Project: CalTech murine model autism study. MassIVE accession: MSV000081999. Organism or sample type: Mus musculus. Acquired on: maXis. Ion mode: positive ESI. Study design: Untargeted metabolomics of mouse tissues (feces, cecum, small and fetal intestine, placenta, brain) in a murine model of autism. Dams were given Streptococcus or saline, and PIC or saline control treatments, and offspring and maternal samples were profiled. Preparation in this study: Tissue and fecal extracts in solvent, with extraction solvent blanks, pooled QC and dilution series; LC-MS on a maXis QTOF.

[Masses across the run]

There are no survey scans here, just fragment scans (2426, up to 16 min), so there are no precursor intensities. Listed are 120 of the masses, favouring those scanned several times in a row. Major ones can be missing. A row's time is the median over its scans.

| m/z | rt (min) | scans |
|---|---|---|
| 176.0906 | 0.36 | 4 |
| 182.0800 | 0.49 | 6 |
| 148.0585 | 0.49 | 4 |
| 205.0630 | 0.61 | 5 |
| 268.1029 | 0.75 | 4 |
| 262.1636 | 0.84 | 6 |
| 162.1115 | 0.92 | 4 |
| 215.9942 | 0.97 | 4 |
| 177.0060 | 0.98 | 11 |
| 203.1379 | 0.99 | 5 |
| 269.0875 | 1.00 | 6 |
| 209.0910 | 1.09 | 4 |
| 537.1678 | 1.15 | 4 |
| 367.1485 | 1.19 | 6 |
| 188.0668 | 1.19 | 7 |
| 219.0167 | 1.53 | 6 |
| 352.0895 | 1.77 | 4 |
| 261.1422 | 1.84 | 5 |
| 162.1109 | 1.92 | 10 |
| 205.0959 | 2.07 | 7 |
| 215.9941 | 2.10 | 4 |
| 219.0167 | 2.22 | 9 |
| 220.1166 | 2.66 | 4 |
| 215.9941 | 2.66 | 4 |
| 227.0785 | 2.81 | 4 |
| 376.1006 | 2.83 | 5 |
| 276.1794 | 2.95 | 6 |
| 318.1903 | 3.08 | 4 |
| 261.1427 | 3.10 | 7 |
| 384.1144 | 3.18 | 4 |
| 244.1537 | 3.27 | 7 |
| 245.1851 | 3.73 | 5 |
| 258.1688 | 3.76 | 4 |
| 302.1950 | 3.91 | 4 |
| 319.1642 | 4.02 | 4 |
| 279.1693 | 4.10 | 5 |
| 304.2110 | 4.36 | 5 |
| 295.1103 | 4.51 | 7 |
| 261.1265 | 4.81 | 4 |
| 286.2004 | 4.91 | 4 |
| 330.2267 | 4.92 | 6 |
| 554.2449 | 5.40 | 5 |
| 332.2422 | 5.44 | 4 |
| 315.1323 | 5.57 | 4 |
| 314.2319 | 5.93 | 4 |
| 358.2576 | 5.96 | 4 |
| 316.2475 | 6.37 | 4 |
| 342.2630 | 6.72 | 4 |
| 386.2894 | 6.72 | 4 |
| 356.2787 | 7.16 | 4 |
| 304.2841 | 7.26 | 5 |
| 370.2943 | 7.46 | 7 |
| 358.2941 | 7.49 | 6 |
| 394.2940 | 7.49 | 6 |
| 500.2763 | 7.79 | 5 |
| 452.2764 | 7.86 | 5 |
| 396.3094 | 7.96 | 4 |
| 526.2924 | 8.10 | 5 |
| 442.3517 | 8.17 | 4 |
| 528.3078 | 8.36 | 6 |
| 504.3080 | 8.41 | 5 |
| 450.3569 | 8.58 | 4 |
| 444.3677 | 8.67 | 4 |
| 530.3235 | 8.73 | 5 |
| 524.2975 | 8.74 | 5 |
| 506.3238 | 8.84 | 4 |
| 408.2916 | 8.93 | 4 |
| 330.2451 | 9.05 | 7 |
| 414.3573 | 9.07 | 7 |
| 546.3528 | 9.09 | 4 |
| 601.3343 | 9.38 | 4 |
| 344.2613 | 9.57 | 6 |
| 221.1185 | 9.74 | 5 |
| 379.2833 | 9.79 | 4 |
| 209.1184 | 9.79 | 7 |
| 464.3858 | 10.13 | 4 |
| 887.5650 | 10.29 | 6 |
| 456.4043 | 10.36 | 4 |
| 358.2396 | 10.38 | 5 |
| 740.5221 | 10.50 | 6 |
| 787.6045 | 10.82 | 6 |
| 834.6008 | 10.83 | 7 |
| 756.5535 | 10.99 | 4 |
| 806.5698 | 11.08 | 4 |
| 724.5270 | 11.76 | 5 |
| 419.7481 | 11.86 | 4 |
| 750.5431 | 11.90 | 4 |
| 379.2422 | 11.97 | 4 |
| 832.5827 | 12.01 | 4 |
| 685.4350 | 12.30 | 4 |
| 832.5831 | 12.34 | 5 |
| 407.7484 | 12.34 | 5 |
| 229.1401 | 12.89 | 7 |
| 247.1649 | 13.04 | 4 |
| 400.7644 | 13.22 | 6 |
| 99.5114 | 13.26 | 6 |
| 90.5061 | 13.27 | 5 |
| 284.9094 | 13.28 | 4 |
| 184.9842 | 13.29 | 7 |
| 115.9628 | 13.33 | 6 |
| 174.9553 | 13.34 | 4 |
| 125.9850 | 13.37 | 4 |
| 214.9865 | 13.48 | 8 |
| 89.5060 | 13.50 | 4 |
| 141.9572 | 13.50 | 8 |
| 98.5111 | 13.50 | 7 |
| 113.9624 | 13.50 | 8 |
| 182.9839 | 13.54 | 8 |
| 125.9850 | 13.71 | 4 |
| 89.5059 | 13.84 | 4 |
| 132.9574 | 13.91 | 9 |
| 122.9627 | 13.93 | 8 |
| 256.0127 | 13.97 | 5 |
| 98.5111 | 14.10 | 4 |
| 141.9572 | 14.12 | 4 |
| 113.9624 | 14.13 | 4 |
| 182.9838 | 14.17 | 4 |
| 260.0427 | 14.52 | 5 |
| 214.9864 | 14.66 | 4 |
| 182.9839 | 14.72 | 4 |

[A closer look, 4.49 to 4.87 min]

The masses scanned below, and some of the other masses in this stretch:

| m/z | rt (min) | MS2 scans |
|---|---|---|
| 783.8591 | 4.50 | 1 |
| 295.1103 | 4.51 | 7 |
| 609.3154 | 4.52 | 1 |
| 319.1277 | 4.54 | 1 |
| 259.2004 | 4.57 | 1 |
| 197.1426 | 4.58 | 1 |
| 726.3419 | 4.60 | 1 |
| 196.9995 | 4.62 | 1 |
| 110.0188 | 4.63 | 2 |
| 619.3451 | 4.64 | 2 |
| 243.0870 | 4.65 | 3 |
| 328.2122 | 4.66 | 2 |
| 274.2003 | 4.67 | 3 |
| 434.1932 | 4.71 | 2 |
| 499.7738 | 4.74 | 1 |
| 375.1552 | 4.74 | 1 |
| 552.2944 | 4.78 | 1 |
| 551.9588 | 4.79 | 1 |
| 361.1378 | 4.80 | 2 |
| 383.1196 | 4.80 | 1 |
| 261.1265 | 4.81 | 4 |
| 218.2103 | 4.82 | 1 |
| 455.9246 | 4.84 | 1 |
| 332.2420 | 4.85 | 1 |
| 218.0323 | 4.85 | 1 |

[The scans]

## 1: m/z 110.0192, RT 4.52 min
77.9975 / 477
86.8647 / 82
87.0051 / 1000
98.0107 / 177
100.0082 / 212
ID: Reads as inorganic or metal-containing ion. This scan alone may not settle the call.

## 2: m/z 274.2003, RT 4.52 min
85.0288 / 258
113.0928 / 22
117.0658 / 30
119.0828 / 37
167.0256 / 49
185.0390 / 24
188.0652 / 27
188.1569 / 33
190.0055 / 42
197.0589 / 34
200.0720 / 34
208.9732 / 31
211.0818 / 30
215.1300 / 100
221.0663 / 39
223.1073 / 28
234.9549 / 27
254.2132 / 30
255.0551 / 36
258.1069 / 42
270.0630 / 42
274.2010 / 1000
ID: Best ion formula, uncertain: C14H28NO4+.

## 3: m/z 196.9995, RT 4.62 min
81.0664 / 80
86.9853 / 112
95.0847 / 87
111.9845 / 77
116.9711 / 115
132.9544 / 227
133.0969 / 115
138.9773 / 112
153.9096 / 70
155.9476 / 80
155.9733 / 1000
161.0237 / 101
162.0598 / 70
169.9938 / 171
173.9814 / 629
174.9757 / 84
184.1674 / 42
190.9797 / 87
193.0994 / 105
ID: Best ion formula, uncertain: C7H5N2O3S+. This scan alone may not settle the call. Much of the strong signal is not assigned to this ion.

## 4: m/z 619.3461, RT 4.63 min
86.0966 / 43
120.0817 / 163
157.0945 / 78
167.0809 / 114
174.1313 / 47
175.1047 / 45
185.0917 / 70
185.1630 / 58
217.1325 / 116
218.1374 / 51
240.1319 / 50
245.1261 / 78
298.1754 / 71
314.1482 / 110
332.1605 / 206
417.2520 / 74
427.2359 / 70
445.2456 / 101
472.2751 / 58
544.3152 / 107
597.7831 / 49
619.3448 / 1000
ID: Mass differences fit C2H5NO2 to 544.3152. Low-mass fragments fit 86.0966 C5H12N+.

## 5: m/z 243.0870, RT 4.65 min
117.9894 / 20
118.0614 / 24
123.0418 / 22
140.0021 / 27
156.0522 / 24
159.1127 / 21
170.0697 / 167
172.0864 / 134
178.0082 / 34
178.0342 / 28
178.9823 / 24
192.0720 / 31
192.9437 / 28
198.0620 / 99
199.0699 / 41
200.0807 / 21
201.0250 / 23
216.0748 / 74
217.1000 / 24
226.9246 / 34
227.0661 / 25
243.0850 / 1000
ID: [M+H]+ of C12H10N4O2; best candidate, uncertain: lumichrome, Cc1cc2nc3[nH]c(=O)[nH]c(=O)c3nc2cc1C.

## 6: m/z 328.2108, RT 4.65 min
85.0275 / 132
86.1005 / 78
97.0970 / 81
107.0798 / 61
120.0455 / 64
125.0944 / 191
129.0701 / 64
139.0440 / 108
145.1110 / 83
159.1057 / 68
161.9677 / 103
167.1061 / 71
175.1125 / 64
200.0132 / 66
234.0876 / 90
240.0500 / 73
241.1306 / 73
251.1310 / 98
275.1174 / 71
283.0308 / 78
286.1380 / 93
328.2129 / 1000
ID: Low-mass fragments fit 129.0701 C10H9+, 107.0798 C3H11N2O2+, 85.0275 C4H5O2+.

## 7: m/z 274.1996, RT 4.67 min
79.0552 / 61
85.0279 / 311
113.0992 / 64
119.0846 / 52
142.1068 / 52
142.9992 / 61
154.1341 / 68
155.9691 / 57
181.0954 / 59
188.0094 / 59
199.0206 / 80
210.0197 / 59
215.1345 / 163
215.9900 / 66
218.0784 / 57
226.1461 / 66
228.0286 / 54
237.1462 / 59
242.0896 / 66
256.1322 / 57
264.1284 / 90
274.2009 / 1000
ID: Composition C14H28NO4+; not identified further. This scan alone may not settle the call.

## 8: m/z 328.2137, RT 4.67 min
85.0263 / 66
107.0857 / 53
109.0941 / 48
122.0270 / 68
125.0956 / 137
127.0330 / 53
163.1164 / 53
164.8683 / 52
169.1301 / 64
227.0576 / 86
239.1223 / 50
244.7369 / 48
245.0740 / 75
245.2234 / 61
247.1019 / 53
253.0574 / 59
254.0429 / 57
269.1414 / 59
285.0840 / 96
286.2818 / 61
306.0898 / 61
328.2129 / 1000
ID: Low-mass fragments fit 107.0857 C8H11+.

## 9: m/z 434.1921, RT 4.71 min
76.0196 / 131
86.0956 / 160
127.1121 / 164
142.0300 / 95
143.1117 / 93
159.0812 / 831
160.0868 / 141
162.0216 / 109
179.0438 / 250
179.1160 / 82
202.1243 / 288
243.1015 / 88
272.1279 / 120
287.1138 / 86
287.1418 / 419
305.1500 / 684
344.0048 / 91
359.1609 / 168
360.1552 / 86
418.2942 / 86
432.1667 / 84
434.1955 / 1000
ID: Ion C18H32N3O7S+, likely [M+H]+ of C18H31N3O7S; structure open. Class: Carboxylic acids and derivatives.
Chance of each structure for C18H31N3O7S [M+H]+: 19% CCCCCC(=O)CCSCC(NC(=O)CCC(N)C(=O)O)C(=O)NCC(=O)O (in silico); 81% none of these
Annotated peaks: 434.1955 C18H32N3O7S+ precursor; 360.1552 C15H26N3O5S+; 359.1609 C16H27N2O5S+; 305.1500 C13H25N2O4S+; 287.1418 C13H23N2O3S+; 287.1138 C10H23O7S+; 243.1015 C15H15O3+; 202.1243 C10H20NOS+; 179.1160 C10H15N2O+; 179.0438 C8H7N2O3+; 162.0216 C5H8NO3S+; 142.0300 C6H8NOS+; 127.1121 C8H15O+; 86.0956 C5H12N+

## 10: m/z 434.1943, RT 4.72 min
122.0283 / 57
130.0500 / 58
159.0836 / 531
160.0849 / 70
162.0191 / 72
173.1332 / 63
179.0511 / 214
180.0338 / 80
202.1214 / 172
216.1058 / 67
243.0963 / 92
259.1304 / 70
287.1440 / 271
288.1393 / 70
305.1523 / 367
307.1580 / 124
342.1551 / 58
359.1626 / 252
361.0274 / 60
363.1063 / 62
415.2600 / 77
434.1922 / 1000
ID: Ion C18H32N3O7S+, likely [M+H]+ of C18H31N3O7S; structure open. Class: Carboxylic acids and derivatives. This scan alone may not settle the call.
Chance of each structure for C18H31N3O7S [M+H]+: 15% CCCCCC(=O)CCSCC(NC(=O)CCC(N)C(=O)O)C(=O)NCC(=O)O (in silico); 85% none of these
Annotated peaks: 434.1922 C18H32N3O7S+ precursor; 363.1063 C13H21N3O7S+•; 359.1626 C16H27N2O5S+; 307.1580 C17H25NO2S+•; 305.1523 C13H25N2O4S+; 288.1393 C17H22NOS+; 259.1304 C16H19O3+; 243.0963 C10H15N2O5+; 202.1214 C13H16NO+; 180.0338 C8H8N2OS+•; 179.0511 C10H11OS+; 159.0836 C8H15OS+; 130.0500 C5H8NO3+

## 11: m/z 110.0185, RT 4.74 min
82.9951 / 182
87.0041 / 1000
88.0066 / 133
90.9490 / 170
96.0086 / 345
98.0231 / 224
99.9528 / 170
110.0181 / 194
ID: Reads as inorganic or metal-containing ion. This scan alone may not settle the call.

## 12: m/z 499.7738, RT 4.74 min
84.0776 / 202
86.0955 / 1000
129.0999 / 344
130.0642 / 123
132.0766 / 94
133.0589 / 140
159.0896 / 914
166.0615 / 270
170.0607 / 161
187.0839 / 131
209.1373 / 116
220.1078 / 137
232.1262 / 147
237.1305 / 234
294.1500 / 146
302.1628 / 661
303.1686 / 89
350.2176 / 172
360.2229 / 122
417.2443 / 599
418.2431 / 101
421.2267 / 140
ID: Low-mass fragments fit 130.0642 C9H8N+, 86.0955 C5H12N+.

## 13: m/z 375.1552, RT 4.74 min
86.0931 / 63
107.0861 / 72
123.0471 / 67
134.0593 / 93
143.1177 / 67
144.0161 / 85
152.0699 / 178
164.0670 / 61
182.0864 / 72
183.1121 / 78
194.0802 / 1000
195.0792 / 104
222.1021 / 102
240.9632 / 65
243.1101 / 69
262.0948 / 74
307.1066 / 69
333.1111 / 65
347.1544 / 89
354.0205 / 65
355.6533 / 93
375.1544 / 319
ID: Low-mass fragments fit 143.1177 C7H15N2O+, 107.0861 C8H11+. Formula candidates: C19H23N2O6+, score 0.12.

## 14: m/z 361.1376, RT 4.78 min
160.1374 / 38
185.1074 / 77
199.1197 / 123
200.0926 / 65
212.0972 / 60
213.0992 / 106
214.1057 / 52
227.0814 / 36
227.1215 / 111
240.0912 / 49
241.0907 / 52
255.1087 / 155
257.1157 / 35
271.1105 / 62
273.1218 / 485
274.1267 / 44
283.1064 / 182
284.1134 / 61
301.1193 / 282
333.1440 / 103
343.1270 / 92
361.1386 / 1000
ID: Ion C18H21N2O6+, likely [M+H]+ of C18H20N2O6; structure open.
Chance of each structure for C18H20N2O6 [M+H]+: 9% CC1=C(CCC(=O)O)C(=Cc2[nH]c(C=O)c(C)c2CCC(=O)O)NC1=O (in silico); 3% Cc1c(-c2[nH]c(C=O)c(CCC(=O)O)c2C)[nH]c(C=O)c1CCC(=O)O (in silico); 3% Cc1c(C=O)[nH]c(-c2[nH]c(C=O)c(C)c2CCC(=O)O)c1CCC(=O)O (in silico); 85% none of these
Annotated peaks: 361.1386 C18H21N2O6+ precursor; 343.1270 C18H19N2O5+; 333.1440 C17H21N2O5+; 284.1134 C16H16N2O3+•; 283.1064 C16H15N2O3+; 273.1218 C15H17N2O3+; 255.1087 C12H17NO5+•; 227.0814 C13H11N2O2+; 214.1057 C10H16NO4+; 213.0992 C10H15NO4+•; 200.0926 C12H12N2O+•; 185.1074 C12H13N2+

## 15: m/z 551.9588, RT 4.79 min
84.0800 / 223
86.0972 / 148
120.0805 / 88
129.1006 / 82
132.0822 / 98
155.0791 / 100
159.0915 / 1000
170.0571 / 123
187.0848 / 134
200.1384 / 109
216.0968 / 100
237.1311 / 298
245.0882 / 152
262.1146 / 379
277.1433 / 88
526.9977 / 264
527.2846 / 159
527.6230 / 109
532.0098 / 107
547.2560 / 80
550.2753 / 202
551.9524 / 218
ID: Low-mass fragments fit 120.0805 C8H10N+, 84.0800 C5H10N+.

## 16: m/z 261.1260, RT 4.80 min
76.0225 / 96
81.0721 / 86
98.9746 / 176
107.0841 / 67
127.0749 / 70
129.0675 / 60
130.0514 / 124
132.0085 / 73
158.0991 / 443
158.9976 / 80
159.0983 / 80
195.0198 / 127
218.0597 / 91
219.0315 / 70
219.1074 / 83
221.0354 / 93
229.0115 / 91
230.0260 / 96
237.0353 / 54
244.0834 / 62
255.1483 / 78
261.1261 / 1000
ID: Best ion formula, uncertain: C11H21N2O3S+. This scan alone may not settle the call.

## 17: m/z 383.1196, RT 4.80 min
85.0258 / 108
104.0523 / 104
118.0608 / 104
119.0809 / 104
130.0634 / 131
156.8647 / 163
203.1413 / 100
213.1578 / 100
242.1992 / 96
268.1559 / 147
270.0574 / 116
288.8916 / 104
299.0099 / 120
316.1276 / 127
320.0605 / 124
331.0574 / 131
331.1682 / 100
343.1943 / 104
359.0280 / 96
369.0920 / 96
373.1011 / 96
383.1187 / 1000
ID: Appears at about the same time as scan 14, and the two masses fit one molecule, C18H20N2O6, as [M+H]+ there and [M+Na]+ here. That would make the ion C18H20N2NaO6+.

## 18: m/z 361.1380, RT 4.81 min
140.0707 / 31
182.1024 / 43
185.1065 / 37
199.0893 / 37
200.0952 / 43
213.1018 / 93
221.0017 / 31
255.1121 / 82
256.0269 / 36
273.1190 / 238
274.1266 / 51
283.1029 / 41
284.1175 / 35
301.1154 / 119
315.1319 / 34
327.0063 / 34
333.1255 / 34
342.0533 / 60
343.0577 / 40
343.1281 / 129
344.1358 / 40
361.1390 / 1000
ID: Best ion formula, uncertain: C18H21N2O6+.

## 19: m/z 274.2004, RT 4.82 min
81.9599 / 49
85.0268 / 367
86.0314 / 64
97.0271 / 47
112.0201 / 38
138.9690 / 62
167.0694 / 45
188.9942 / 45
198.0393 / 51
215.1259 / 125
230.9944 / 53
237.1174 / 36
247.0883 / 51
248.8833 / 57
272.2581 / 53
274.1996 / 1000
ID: Best ion formula, uncertain: C14H28NO4+.

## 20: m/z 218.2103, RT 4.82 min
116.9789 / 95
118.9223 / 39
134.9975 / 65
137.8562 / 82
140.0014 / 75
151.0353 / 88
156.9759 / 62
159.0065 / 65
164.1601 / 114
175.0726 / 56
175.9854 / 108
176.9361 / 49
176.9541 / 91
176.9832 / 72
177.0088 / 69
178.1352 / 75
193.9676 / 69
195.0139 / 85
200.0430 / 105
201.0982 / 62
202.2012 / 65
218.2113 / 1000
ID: Best ion formula, uncertain: C12H28NO2+. This scan alone may not settle the call.

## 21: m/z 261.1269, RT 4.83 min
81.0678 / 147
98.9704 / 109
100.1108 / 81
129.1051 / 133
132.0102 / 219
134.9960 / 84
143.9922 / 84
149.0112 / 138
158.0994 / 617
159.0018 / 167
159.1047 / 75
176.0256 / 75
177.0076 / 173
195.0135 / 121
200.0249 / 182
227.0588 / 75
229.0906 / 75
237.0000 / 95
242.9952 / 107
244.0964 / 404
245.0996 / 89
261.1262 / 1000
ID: Best ion formula, uncertain: C11H21N2O3S+. This scan alone may not settle the call.

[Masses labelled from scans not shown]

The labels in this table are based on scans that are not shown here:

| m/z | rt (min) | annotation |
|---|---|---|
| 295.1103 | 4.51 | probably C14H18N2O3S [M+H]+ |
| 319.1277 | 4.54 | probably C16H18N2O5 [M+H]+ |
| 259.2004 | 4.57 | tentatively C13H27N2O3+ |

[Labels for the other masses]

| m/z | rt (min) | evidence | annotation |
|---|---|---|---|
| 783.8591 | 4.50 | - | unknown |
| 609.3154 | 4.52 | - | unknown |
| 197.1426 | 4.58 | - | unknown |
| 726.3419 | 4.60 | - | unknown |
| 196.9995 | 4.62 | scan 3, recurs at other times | tentatively C7H5N2O3S+ (the spectrum may be mixed) (perhaps background, or a peak's tail) |
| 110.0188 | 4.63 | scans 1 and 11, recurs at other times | probably an inorganic or metal-containing ion (perhaps background, or a peak's tail) |
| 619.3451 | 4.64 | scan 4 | unknown |
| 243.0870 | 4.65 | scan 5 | tentatively lumichrome, C12H10N4O2 [M+H]+ |
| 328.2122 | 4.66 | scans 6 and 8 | unknown |
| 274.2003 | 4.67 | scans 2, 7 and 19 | tentatively C14H28NO4+ |
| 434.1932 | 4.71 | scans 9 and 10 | probably C18H31N3O7S [M+H]+ |
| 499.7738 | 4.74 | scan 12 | unknown |
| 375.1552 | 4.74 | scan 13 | unknown |
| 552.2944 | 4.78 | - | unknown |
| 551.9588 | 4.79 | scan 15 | unknown |
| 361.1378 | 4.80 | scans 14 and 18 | probably C18H20N2O6 [M+H]+ |
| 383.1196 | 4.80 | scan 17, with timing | probably [M+Na]+ of the molecule that gives 361.1378 (C18H20N2O6) |
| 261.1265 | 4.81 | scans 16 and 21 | tentatively C11H21N2O3S+ |
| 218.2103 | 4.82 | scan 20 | tentatively C12H28NO2+ |
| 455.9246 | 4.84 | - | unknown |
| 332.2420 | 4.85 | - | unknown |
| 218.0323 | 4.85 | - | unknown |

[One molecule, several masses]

- At 4.80 min, 2 masses probably come from one molecule, C18H20N2O6: 361.1378 [M+H]+ and 383.1196 [M+Na]+.